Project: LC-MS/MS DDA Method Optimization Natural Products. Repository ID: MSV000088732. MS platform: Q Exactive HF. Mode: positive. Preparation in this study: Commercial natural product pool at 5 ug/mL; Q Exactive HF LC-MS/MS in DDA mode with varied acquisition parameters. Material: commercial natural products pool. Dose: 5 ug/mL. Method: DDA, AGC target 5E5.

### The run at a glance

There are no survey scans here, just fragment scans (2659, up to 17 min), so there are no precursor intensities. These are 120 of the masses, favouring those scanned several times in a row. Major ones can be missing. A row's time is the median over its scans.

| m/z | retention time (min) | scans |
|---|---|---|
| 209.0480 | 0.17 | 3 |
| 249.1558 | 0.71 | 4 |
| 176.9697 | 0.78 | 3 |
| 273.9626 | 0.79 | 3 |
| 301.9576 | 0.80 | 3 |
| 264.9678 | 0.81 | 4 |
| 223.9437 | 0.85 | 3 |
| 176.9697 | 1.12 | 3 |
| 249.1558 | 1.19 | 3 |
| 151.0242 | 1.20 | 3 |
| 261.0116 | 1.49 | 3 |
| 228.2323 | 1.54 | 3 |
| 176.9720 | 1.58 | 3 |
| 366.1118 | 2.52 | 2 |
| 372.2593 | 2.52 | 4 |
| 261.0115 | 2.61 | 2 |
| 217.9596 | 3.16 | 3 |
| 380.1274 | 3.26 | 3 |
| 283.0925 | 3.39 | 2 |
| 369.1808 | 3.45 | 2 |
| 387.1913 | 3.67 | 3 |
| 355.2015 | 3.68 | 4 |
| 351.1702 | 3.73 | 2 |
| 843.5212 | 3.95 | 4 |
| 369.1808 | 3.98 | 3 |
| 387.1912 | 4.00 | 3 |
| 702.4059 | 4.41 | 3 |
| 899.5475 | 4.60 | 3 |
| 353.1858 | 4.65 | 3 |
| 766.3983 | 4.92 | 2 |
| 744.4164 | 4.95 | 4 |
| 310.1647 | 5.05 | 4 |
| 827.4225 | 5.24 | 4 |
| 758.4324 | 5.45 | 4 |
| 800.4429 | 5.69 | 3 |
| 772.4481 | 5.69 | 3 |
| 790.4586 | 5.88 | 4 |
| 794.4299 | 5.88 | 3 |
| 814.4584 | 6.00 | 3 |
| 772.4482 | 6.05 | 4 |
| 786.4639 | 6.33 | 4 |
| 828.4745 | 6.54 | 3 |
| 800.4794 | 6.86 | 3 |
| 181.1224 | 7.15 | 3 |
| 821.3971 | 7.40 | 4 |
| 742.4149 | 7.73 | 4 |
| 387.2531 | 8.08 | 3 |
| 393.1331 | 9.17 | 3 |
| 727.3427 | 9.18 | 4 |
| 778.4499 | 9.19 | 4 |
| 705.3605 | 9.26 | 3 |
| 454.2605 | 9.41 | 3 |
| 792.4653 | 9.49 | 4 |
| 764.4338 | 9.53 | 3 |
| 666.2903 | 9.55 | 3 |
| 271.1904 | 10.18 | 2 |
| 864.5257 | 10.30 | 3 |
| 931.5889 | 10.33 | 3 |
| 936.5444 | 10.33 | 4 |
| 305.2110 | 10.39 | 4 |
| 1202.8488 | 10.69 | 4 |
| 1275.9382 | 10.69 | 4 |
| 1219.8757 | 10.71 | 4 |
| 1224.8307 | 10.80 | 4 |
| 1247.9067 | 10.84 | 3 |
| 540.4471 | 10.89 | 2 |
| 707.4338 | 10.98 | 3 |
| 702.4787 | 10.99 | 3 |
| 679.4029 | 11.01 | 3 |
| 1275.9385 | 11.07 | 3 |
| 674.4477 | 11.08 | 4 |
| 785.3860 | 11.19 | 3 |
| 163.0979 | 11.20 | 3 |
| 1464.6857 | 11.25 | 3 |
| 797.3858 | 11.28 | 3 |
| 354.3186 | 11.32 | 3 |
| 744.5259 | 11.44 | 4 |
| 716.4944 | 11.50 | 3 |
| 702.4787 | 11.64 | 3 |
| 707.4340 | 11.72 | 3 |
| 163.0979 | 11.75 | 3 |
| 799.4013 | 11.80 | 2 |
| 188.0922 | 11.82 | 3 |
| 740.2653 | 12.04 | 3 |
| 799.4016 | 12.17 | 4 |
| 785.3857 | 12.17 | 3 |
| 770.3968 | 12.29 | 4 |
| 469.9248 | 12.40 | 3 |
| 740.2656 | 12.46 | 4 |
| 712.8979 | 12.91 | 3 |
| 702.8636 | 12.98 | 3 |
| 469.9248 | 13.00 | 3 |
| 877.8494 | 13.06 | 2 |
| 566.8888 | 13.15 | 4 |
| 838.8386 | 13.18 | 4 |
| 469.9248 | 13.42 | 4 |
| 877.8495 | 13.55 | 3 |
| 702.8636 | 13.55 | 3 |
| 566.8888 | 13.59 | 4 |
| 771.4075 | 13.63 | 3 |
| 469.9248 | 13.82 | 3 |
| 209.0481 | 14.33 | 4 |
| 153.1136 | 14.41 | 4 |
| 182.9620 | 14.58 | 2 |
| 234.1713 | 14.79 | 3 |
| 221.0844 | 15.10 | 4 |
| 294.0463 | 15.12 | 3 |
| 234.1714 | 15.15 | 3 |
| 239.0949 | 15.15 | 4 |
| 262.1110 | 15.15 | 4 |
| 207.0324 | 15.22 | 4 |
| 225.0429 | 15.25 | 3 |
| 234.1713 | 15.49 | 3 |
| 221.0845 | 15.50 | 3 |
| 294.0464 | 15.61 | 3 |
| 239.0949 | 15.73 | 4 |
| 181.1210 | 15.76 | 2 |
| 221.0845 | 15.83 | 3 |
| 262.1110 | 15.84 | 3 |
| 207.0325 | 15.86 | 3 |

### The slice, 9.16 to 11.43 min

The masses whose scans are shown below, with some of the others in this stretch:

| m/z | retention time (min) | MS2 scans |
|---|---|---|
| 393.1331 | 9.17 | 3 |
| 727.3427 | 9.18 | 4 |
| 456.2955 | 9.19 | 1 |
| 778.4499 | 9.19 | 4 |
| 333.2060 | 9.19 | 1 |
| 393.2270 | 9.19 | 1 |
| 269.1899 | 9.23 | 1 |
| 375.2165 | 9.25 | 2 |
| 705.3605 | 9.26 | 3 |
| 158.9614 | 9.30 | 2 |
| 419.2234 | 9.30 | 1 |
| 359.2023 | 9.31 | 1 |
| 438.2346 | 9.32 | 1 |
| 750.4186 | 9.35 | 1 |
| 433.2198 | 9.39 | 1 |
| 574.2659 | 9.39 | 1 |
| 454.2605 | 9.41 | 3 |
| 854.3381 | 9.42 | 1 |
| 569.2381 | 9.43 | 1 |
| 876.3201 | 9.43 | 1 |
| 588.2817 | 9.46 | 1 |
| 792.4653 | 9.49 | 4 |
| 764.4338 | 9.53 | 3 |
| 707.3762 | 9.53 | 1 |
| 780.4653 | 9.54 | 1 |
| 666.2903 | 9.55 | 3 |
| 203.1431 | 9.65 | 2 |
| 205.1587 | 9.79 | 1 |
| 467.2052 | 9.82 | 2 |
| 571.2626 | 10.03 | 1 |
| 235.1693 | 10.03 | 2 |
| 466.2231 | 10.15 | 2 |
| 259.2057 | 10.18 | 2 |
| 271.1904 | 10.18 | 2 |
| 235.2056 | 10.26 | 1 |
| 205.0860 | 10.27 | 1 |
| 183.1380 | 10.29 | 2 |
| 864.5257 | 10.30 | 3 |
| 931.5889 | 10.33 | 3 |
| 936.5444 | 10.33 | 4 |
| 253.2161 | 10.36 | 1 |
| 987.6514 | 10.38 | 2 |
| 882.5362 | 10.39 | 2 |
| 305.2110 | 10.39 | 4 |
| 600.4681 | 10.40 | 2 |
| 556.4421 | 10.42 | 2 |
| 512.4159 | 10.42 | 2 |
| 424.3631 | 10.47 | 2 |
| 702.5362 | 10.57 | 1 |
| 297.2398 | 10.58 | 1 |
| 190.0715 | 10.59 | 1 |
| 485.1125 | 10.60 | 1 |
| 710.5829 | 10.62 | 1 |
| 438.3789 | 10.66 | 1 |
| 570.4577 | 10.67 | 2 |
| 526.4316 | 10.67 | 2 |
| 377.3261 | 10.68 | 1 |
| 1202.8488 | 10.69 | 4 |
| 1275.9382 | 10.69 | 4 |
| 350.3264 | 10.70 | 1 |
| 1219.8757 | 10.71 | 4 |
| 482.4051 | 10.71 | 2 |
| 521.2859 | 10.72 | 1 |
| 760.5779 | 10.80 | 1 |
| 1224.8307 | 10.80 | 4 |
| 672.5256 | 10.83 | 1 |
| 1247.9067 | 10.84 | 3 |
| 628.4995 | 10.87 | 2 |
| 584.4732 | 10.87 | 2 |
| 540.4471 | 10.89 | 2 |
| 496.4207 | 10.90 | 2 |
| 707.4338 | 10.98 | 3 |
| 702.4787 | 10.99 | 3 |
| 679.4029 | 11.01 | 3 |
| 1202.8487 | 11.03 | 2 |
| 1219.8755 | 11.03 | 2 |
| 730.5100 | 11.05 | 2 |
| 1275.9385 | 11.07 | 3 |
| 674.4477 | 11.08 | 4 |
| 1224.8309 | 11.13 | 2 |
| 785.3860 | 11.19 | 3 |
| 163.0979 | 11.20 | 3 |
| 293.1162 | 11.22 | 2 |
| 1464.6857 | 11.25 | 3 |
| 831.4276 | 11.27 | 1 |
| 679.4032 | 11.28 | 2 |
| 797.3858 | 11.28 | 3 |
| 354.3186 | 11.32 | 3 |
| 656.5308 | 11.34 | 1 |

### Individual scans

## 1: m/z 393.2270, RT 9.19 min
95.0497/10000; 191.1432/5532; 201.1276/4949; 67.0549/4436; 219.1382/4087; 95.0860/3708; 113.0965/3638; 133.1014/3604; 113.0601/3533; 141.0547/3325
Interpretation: Fragment formulas: 191.1432 C13H19O+, 95.0497 C6H7O+. [M+H-H2O]+, C22H34O7, C=CC1(C)CC(=O)C2(O)C(C)(O1)C(OC(C)=O)C(O)C1C(C)(C)CCC(O)C12C, Forskolin [level 2]. Class: Lipids and lipid-like molecules > Prenol lipids.

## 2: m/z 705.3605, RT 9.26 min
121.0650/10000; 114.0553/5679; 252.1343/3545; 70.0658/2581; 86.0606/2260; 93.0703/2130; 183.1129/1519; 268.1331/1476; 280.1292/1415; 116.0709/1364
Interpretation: Assigned ions: 252.1343 C12H18N3O3+, 121.0650 C8H9O+, 114.0553 C5H8NO2+, 70.0658 C4H8N+. [M+H]+ of C37H48N6O8; a weak lead is Antibiotic A-54556B, CC=CC=CC=CC(=O)NC(Cc1ccccc1)C(=O)NC1COC(=O)C2CCCN2C(=O)C(C)NC(=O)C(C)N(C)C(=O)C2CCCN2C1=O or something close to it. Likely class: Peptidomimetics.

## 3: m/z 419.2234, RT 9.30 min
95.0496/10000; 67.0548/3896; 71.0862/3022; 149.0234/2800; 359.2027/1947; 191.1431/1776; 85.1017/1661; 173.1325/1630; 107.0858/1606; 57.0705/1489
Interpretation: Losses from the precursor: C2H4O2 to 359.2027. By mass alone: 173.1325 C13H17+, 107.0858 C8H11+, 95.0496 C6H7O+, 85.1017 C6H13+.

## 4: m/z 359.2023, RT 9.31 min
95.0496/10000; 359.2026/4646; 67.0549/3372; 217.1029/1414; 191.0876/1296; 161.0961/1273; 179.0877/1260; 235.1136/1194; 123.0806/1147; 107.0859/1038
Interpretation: By mass alone: 123.0806 C8H11O+, 107.0859 C8H11+, 95.0496 C6H7O+.

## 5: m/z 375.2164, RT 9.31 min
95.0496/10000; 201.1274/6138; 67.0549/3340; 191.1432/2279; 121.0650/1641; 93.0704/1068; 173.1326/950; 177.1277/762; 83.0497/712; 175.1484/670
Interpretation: Comes out with scan 1, and the two masses fit one molecule, C22H34O7, as [M+H-H2O]+ there and [M+H-2H2O]+ here. Assigned ions: 201.1274 C14H17O+, 191.1432 C13H19O+, 121.0650 C8H9O+, 95.0496 C6H7O+, 93.0704 C7H9+, 67.0549 C5H7+. [M+H-2H2O]+ of C22H34O7; probably Forskolin, C=CC1(C)CC(=O)C2(O)C(C)(O1)C(OC(C)=O)C(O)C1C(C)(C)CCC(O)C12C or a near isomer. Likely class: Prenol lipids.
Structure candidates, most likely first: 0.37 Forskolin, C=CC1(C)CC(=O)C2(O)C(C)(O1)C(OC(C)=O)C(O)C1C(C)(C)CCC(O)C12C as [M+H-2H2O]+; 0.14 C=CC1(C)CC(=O)C2(O)C(C)(O1)C(OC(C)=O)C=C1C(C)(C)CCC(O)C12C as [M+H-H2O]+; 0.11 Isoforskolin, C=CC1(C)CC(=O)C2(O)C(C)(O1)C(O)C(OC(C)=O)C1C(C)(C)CCC(O)C12C as [M+H-2H2O]+; 0.38 not listed

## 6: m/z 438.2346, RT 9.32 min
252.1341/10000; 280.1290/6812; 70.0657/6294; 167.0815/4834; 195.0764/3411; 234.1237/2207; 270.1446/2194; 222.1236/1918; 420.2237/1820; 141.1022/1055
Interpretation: Assigned product ions: 280.1290 C13H18N3O4+, 252.1341 C12H18N3O3+, 167.0815 C8H11N2O2+, 70.0657 C4H8N+. C20H32N5O6+; most likely C20H31N5O6 as [M+H]+. No structure assigned.
Structure candidates for C20H31N5O6 [M+H]+, most likely first: 0.23 CC1NC(=O)C(C)N(C)C(=O)C2CCCN2C(=O)C(N)COC(=O)C2CCCN2C1=O; 0.77 not listed

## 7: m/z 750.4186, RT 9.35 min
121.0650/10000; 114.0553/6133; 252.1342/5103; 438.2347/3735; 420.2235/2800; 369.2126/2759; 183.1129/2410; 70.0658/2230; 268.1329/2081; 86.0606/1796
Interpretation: Fragments: 438.2347 C20H32N5O6+, 252.1342 C12H18N3O3+, 121.0650 C8H9O+, 114.0553 C5H8NO2+. Ion formula probably C39H56N7O8+.

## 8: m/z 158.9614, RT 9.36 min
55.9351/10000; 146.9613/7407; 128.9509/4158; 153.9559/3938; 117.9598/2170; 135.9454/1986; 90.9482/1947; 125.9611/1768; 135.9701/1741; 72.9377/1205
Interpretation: Likely salt cluster ion.

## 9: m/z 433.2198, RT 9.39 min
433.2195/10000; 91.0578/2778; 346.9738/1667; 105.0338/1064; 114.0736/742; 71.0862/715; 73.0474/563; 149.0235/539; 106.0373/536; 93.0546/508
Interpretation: Ion formula C22H34NaO7+; adduct and structure open. This scan alone may not settle the call.

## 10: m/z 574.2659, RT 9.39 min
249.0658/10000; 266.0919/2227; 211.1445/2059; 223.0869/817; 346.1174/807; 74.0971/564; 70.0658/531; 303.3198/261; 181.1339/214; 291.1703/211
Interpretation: Assigned ions: 266.0919 C15H12N3O2+, 249.0658 C15H9N2O2+, 223.0869 C14H11N2O+, 211.1445 C11H19N2O2+. Ion formula probably C31H36N5O6+.

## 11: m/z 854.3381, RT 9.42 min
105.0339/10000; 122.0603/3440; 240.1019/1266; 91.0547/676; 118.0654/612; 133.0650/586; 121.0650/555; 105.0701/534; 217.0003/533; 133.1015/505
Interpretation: Peaks explained: 240.1019 C15H14NO2+, 122.0603 C7H8NO+, 105.0339 C7H5O+. [M+H]+ of C47H51NO14; best candidate, uncertain: Paclitaxel, CC(=O)OC1C(=O)C2(C)C(O)CC3OCC3(OC(C)=O)C2C(OC(=O)c2ccccc2)C2(O)CC(OC(=O)C(O)C(NC(=O)c3ccccc3)c3ccccc3)C(C)=C1C2(C)C. Likely class: Prenol lipids.
Structure candidates for C47H51NO14 [M+H]+, most likely first: 0.53 Paclitaxel, CC(=O)OC1C(=O)C2(C)C(O)CC3OCC3(OC(C)=O)C2C(OC(=O)c2ccccc2)C2(O)CC(OC(=O)C(O)C(NC(=O)c3ccccc3)c3ccccc3)C(C)=C1C2(C)C; 0.05 CC(=O)OC1C(=O)C2(C)C(O)CC3OCC3(OC(=O)c3ccccc3)C2C(OC(C)=O)C2(O)CC(OC(=O)C(O)C(NC(=O)c3ccccc3)c3ccccc3)C(C)=C1C2(C)C; 0.42 not listed

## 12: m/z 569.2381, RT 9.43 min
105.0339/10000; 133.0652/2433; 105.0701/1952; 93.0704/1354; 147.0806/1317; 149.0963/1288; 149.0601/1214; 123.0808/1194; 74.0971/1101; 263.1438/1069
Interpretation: Fragment formulas: 149.0963 C10H13O+, 147.0806 C10H11O+, 133.0652 C9H9O+, 105.0701 C8H9+, 105.0339 C7H5O+, 93.0704 C7H9+. Ion formula C31H37O10+; adduct and structure open. Likely class: Prenol lipids.

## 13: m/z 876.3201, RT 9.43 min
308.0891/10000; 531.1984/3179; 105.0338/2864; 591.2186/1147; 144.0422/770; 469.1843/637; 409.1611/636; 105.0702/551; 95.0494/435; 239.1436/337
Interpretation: Elutes with scan 11, and together they fit one molecule, C47H51NO14, as [M+H]+ there and [M+Na]+ here. Assigned ions: 531.1984 C29H32NaO8+, 308.0891 C16H15NNaO4+, 105.0338 C7H5O+. [M+Na]+ of C47H51NO14; best candidate, uncertain: Paclitaxel, CC(=O)OC1C(=O)C2(C)C(O)CC3OCC3(OC(C)=O)C2C(OC(=O)c2ccccc2)C2(O)CC(OC(=O)C(O)C(NC(=O)c3ccccc3)c3ccccc3)C(C)=C1C2(C)C. Likely class: Prenol lipids.
Structure candidates for C47H51NO14 [M+Na]+, most likely first: 0.56 Paclitaxel, CC(=O)OC1C(=O)C2(C)C(O)CC3OCC3(OC(C)=O)C2C(OC(=O)c2ccccc2)C2(O)CC(OC(=O)C(O)C(NC(=O)c3ccccc3)c3ccccc3)C(C)=C1C2(C)C; 0.05 CC(=O)OC1C(=O)C2(C)C(O)CC3OCC3(OC(=O)c3ccccc3)C2C(OC(C)=O)C2(O)CC(OC(=O)C(O)C(NC(=O)c3ccccc3)c3ccccc3)C(C)=C1C2(C)C; 0.04 CC(=O)OC1C(=O)C2(C)C(O)CC(OC(C)=O)C3(CO3)C2C(OC(=O)c2ccccc2)C2(O)CC(OC(=O)C(O)C(NC(=O)c3ccccc3)c3ccccc3)C(C)=C1C2(C)C; 0.35 not listed

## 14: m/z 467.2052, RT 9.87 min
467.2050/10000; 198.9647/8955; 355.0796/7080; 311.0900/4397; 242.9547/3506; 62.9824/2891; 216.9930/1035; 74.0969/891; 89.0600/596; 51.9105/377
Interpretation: By mass alone: 89.0600 C4H9O2+, 74.0969 C4H12N+.

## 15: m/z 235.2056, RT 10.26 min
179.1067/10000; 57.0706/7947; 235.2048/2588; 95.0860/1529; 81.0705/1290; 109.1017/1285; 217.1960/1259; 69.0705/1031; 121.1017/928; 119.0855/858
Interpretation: Assigned ions: 95.0860 C7H11+, 81.0705 C6H9+, 57.0706 C4H9+. Ion formula C16H27O+; adduct and structure open.

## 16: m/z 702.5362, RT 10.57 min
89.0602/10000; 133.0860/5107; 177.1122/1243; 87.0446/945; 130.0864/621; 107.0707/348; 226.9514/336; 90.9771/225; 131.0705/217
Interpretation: Assigned product ions: 133.0860 C6H13O3+, 89.0602 C4H9O2+. [M+NH4]+ of C35H72O12; a weak lead is CCCCCCCCCCCCCOCCOCCOCCOCCOCCOCCOCCOCCOCCOCCOCCO or something close to it. Likely class: Organooxygen compounds.

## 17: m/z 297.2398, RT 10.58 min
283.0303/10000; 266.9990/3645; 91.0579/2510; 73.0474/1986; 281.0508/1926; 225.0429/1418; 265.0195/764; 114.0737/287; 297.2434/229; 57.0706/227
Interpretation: Likely siloxane background ion.

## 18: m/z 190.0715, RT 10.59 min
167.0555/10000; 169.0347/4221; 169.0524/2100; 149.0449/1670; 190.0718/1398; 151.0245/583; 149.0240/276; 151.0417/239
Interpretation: Likely siloxane background ion.

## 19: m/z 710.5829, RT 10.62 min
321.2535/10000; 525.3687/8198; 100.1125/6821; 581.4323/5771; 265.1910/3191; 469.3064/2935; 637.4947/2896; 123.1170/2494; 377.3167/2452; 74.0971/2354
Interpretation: By mass alone: 123.1170 C9H15+, 100.1125 C6H14N+.

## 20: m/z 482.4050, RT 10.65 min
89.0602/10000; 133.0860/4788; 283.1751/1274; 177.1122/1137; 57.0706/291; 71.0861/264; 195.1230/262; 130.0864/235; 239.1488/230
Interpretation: C25H56NO7+; most likely C25H52O7 as [M+NH4]+. No structure assigned. Likely class: Organooxygen compounds.
Structure candidates for C25H52O7 [M+NH4]+, most likely first: 0.27 CCCCCCCCCCCCCOCCOCCOCCOCCOCCOCCO; 0.08 CCCCCCCCCCCC(C)OCCOCCOCCOCCOCCOCCO (in silico); 0.65 not listed

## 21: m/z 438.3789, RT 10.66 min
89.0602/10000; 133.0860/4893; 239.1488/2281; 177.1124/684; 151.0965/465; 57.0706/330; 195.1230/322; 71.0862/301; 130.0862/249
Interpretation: Assigned product ions: 239.1488 C10H23O6+, 151.0965 C6H15O4+. C23H52NO6+; most likely C23H48O6 as [M+NH4]+. No structure assigned. Likely class: Organooxygen compounds.
Structure candidates for C23H48O6 [M+NH4]+, most likely first: 0.20 2-[2-[2-[2-(2-tridecoxyethoxy)ethoxy]ethoxy]ethoxy]ethanol, CCCCCCCCCCCCCOCCOCCOCCOCCOCCO; 0.11 CCCCCCCCCCCC(C)OCCOCCOCCOCCOCCO (in silico); 0.69 not listed

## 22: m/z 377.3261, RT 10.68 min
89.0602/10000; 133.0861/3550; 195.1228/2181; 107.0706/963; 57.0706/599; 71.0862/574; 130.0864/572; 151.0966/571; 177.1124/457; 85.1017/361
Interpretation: Peaks explained: 195.1228 C8H19O5+, 107.0706 C4H11O3+, 57.0706 C4H9+. [M+H]+ of C21H44O5; a weak lead is 2-[2-[2-(2-tridecoxyethoxy)ethoxy]ethoxy]ethanol, CCCCCCCCCCCCCOCCOCCOCCOCCO or something close to it. Likely class: Organooxygen compounds.

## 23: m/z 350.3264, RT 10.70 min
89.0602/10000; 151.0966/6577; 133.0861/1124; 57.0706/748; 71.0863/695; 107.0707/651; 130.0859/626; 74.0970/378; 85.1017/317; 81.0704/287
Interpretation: Assigned product ions: 151.0966 C6H15O4+, 57.0706 C4H9+. [M+NH4]+ of C19H40O4; a weak lead is 2-[2-(2-tridecoxyethoxy)ethoxy]ethanol, CCCCCCCCCCCCCOCCOCCOCCO or something close to it. Likely class: Organooxygen compounds.

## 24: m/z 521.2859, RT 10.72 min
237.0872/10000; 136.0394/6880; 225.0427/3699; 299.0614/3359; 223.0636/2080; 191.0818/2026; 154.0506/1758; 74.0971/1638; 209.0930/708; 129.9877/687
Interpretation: Assigned product ions: 237.0872 C11H13N2O4+, 209.0930 C10H13N2O3+, 191.0818 C10H11N2O2+, 154.0506 C7H8NO3+, 136.0394 C7H6NO2+, 74.0971 C4H12N+. [M+H]+ of C27H40N2O8; a weak lead is CCCCCCC1C(=O)OC(C)C(NC(=O)c2cccc(N)c2O)C(=O)OC(C)C1OC(=O)CC(C)C or something close to it. Likely class: Carboxylic acids and derivatives.
Structure candidates for C27H40N2O8 [M+H]+, most likely first: 0.16 CCCCCCC1C(=O)OC(C)C(NC(=O)c2cccc(N)c2O)C(=O)OC(C)C1OC(=O)CC(C)C; 0.05 Deformylated antimycin A1a, CCCCCCC1C(=O)OC(C)C(NC(=O)c2cccc(N)c2O)C(=O)OC(C)C1OC(=O)C(C)CC; 0.79 not listed

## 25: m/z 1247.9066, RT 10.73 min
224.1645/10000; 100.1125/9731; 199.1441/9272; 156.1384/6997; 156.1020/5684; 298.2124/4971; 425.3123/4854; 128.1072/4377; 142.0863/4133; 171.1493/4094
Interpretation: Fragment formulas: 224.1645 C13H22NO2+, 100.1125 C6H14N+. C64H119N12O12+; most likely C64H115N11O12 as [M+NH4]+. No structure assigned. Likely class: Peptidomimetics.
Structure candidates for C64H115N11O12 [M+NH4]+, most likely first: 0.19 CC=CCC(C)C(O)C1C(=O)NC(CC)C(=O)N(C)CC(=O)N(C)C(CC(C)C)C(=O)NC(C(C)C)C(=O)N(C)C(CC(C)C)C(=O)NC(C(C)C)C(=O)NC(C)C(=O)N(C)C(CC(C)C)C(=O)N(C)C(CC(C)C)C(=O)N(C)C(C(C)C)C(=O)N1C; 0.03 CC=CCC(C)C(O)C1C(=O)NC(CCC)C(=O)N(C)CC(=O)N(C)C(CC(C)C)C(=O)NC(CC(C)C)C(=O)N(C)C(CC(C)C)C(=O)NC(C)C(=O)NC(C)C(=O)N(C)C(CC(C)C)C(=O)N(C)C(CC(C)C)C(=O)N(C)C(C(C)C)C(=O)N1C; 0.78 not listed

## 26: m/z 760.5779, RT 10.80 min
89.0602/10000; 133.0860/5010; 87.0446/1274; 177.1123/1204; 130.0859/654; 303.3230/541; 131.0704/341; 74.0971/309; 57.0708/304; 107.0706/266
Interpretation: Peaks explained: 133.0860 C6H13O3+, 89.0602 C4H9O2+. [M+NH4]+ of C38H78O13; a weak lead is CCCCCCCCCCCCCCOCCOCCOCCOCCOCCOCCOCCOCCOCCOCCOCCOCCO or something close to it. Likely class: Organooxygen compounds.

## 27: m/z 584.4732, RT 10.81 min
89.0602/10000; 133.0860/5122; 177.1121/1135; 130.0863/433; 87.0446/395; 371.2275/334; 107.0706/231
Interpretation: Fragments: 133.0860 C6H13O3+, 89.0602 C4H9O2+. [M+NH4]+ of C30H62O9; a weak lead is CCCCCCCCCCCCCCOCCOCCOCCOCCOCCOCCOCCOCCO or something close to it. Likely class: Organooxygen compounds.

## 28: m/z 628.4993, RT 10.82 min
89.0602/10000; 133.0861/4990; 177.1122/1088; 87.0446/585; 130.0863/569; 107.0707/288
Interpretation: Assigned product ions: 177.1122 C8H17O4+, 133.0861 C6H13O3+, 89.0602 C4H9O2+, 87.0446 C4H7O2+. [M+NH4]+ of C32H66O10; a weak lead is CCCCCCCCCCCCCCOCCOCCOCCOCCOCCOCCOCCOCCOCCO or something close to it. Likely class: Organooxygen compounds.

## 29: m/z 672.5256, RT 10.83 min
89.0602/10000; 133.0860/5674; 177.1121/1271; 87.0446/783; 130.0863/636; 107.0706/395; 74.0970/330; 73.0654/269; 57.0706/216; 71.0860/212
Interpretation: Fragments: 133.0860 C6H13O3+, 89.0602 C4H9O2+. [M+NH4]+ of C34H70O11; probably CCCCCCCCCCCCCCOCCOCCOCCOCCOCCOCCOCCOCCOCCOCCO or a near isomer. Likely class: Organooxygen compounds.

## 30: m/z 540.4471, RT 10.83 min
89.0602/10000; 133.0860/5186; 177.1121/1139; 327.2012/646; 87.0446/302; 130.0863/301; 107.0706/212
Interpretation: [M+NH4]+ of C28H58O8; a weak lead is CCCCCCCCCCCCCCOCCOCCOCCOCCOCCOCCOCCO or something close to it. Likely class: Organooxygen compounds.

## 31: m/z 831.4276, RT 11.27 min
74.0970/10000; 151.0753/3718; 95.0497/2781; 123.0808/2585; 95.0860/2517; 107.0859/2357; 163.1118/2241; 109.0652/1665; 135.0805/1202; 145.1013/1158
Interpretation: By mass alone: 163.1118 C11H15O+, 123.0808 C8H11O+, 107.0859 C8H11+, 95.0860 C7H11+, 95.0497 C6H7O+.

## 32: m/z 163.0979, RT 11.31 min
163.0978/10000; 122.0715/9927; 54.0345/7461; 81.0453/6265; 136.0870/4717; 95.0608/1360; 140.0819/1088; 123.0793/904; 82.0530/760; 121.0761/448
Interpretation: Fragment formulas: 136.0870 C7H10N3+, 122.0715 C6H8N3+, 81.0453 C4H5N2+, 54.0345 C3H4N+. Ion formula C8H11N4+; adduct and structure open.

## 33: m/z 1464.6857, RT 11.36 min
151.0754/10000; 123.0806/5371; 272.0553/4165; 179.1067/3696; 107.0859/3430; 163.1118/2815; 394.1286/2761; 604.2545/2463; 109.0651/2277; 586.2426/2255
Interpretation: By mass alone: 163.1118 C11H15O+, 123.0806 C8H11O+, 109.0651 C7H9O+, 107.0859 C8H11+.

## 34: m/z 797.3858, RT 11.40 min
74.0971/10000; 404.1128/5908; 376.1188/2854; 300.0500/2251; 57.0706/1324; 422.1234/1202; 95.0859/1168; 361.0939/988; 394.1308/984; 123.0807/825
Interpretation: Ion formula probably C42H57N2O13+. This scan alone may not settle the call.

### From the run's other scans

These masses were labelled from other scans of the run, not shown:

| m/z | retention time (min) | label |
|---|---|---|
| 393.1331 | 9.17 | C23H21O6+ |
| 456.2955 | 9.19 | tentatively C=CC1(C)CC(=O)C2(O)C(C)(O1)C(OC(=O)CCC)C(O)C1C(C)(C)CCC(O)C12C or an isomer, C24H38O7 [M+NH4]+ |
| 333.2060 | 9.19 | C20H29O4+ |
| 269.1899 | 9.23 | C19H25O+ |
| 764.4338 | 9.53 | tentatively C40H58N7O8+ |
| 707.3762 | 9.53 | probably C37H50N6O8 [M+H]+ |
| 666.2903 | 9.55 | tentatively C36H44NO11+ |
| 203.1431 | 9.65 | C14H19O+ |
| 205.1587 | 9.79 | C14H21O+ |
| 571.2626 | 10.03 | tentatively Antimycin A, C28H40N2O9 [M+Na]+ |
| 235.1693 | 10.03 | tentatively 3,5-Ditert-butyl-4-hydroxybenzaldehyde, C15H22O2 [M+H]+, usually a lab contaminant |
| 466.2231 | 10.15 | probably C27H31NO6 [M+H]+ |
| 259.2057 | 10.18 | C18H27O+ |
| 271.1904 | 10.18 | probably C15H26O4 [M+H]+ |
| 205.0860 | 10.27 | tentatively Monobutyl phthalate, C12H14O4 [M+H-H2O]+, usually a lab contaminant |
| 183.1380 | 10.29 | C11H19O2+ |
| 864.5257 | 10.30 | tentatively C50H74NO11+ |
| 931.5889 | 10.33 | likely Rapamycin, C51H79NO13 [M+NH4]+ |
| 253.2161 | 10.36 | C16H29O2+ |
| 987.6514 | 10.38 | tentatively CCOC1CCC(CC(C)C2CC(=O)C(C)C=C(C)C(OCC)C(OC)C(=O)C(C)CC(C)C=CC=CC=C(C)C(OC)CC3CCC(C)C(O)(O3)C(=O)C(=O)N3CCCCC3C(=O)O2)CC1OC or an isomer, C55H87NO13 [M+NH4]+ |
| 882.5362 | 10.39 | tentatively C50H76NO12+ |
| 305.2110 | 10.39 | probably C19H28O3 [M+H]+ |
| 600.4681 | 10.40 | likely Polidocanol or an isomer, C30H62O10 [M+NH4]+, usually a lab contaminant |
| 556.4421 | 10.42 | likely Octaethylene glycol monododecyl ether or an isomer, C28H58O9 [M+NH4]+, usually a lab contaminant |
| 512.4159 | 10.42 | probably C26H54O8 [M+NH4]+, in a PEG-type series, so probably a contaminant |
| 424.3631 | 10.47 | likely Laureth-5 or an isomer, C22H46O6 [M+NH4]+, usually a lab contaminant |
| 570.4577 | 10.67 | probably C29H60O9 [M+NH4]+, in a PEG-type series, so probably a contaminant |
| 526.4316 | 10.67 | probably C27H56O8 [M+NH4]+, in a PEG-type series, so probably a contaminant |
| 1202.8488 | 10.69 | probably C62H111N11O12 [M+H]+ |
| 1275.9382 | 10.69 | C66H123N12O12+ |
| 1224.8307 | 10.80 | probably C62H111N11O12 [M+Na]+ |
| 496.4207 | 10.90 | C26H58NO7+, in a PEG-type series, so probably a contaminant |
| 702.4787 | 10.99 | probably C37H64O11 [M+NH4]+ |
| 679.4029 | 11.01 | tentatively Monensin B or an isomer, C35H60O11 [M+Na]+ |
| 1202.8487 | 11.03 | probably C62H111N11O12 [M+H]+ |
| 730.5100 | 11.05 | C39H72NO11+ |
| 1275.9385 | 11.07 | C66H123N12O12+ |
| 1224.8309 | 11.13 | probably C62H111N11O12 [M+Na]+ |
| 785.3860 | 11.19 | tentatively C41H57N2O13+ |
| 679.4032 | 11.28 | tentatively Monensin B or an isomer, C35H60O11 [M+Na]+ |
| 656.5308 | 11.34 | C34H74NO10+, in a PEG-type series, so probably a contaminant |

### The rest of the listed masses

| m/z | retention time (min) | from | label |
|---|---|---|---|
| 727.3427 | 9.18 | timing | probably [M+Na]+ of the molecule that gives 705.3605 (tentatively Antibiotic A-54556B or an isomer) |
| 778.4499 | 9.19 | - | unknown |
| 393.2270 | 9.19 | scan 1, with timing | probably [M+H-H2O]+ of the molecule that gives 375.2165 (likely Forskolin or an isomer) |
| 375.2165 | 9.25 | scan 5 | likely Forskolin or an isomer, C22H34O7 [M+H-2H2O]+ |
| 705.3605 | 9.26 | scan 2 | tentatively Antibiotic A-54556B or an isomer, C37H48N6O8 [M+H]+ |
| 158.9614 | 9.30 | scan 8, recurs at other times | probably a salt cluster ion (perhaps background, or a peak's tail) |
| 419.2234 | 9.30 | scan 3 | unknown |
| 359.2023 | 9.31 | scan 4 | unknown |
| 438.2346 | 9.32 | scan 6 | probably C20H31N5O6 [M+H]+ |
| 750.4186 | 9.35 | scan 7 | tentatively C39H56N7O8+ |
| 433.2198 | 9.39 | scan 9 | probably C22H34NaO7+ |
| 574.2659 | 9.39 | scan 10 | tentatively C31H36N5O6+ |
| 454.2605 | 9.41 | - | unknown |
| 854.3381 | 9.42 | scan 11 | tentatively Paclitaxel, C47H51NO14 [M+H]+ |
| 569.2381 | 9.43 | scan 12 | C31H37O10+ |
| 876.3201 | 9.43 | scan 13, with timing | probably [M+Na]+ of the molecule that gives 854.3381 (tentatively Paclitaxel) |
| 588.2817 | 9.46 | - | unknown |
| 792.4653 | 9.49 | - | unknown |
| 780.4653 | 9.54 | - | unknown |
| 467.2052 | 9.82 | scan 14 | unknown |
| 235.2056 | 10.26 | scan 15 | C16H27O+ |
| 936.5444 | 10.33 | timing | probably [M+Na]+ of the molecule that gives 931.5889 (likely Rapamycin) |
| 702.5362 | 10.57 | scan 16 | tentatively CCCCCCCCCCCCCOCCOCCOCCOCCOCCOCCOCCOCCOCCOCCOCCO or an isomer, C35H72O12 [M+NH4]+, usually a lab contaminant |
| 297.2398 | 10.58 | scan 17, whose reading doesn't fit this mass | unknown |
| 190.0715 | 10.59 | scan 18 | probably a siloxane background ion |
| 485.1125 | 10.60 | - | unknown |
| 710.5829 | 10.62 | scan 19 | unknown |
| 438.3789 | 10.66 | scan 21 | probably C23H48O6 [M+NH4]+, in a PEG-type series, so probably a contaminant |
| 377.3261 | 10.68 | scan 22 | tentatively 2-[2-[2-(2-tridecoxyethoxy)ethoxy]ethoxy]ethanol or an isomer, C21H44O5 [M+H]+, usually a lab contaminant |
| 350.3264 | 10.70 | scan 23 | tentatively 2-[2-(2-tridecoxyethoxy)ethoxy]ethanol or an isomer, C19H40O4 [M+NH4]+, usually a lab contaminant |
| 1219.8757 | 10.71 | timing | probably [M+NH4]+ of the molecule that gives 1202.8488 (C62H111N11O12) |
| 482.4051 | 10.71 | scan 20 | probably C25H52O7 [M+NH4]+, in a PEG-type series, so probably a contaminant |
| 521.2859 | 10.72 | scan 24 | tentatively CCCCCCC1C(=O)OC(C)C(NC(=O)c2cccc(N)c2O)C(=O)OC(C)C1OC(=O)CC(C)C or an isomer, C27H40N2O8 [M+H]+ |
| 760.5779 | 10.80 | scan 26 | tentatively CCCCCCCCCCCCCCOCCOCCOCCOCCOCCOCCOCCOCCOCCOCCOCCOCCO or an isomer, C38H78O13 [M+NH4]+, usually a lab contaminant |
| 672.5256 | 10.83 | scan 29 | likely CCCCCCCCCCCCCCOCCOCCOCCOCCOCCOCCOCCOCCOCCOCCO or an isomer, C34H70O11 [M+NH4]+, usually a lab contaminant |
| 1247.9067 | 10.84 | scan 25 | probably C64H115N11O12 [M+NH4]+ |
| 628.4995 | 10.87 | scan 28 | tentatively CCCCCCCCCCCCCCOCCOCCOCCOCCOCCOCCOCCOCCOCCO or an isomer, C32H66O10 [M+NH4]+, usually a lab contaminant |
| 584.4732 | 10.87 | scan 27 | tentatively CCCCCCCCCCCCCCOCCOCCOCCOCCOCCOCCOCCOCCO or an isomer, C30H62O9 [M+NH4]+, usually a lab contaminant |
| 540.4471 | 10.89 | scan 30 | tentatively CCCCCCCCCCCCCCOCCOCCOCCOCCOCCOCCOCCO or an isomer, C28H58O8 [M+NH4]+, usually a lab contaminant |
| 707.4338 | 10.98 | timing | probably [M+Na]+ of the molecule that gives 702.4787 (C37H64O11) |
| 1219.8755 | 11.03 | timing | probably [M+NH4]+ of the molecule that gives 1202.8487 (C62H111N11O12) |
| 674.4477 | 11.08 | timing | probably [M+NH4]+ of the molecule that gives 679.4029 (tentatively Monensin B or an isomer) |
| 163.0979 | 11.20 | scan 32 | C8H11N4+ |
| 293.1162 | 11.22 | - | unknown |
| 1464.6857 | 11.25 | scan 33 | unknown |
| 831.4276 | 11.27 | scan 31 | unknown |
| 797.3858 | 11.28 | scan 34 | tentatively C42H57N2O13+ |
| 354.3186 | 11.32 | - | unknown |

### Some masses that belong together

- At 9.25 min, 2 masses probably come from one molecule, likely Forskolin or an isomer (C22H34O7): 375.2165 [M+H-2H2O]+ and 393.2270 [M+H-H2O]+.
- At 9.26 min, 2 masses probably come from one molecule, tentatively Antibiotic A-54556B or an isomer (C37H48N6O8): 705.3605 [M+H]+ and 727.3427 [M+Na]+.
- At 9.42 min, 2 masses probably come from one molecule, tentatively Paclitaxel (C47H51NO14): 854.3381 [M+H]+ and 876.3201 [M+Na]+.
- At 10.33 min, 2 masses probably come from one molecule, likely Rapamycin (C51H79NO13): 931.5889 [M+NH4]+ and 936.5444 [M+Na]+.
- At 10.69 min, 2 masses probably come from one molecule, C62H111N11O12: 1202.8488 [M+H]+ and 1219.8757 [M+NH4]+.
- At 10.99 min, 2 masses probably come from one molecule, C37H64O11: 702.4787 [M+NH4]+ and 707.4338 [M+Na]+.
- At 11.01 min, 2 masses probably come from one molecule, tentatively Monensin B or an isomer (C35H60O11): 679.4029 [M+Na]+ and 674.4477 [M+NH4]+.
- At 11.03 min, 2 masses probably come from one molecule, C62H111N11O12: 1202.8487 [M+H]+ and 1219.8755 [M+NH4]+.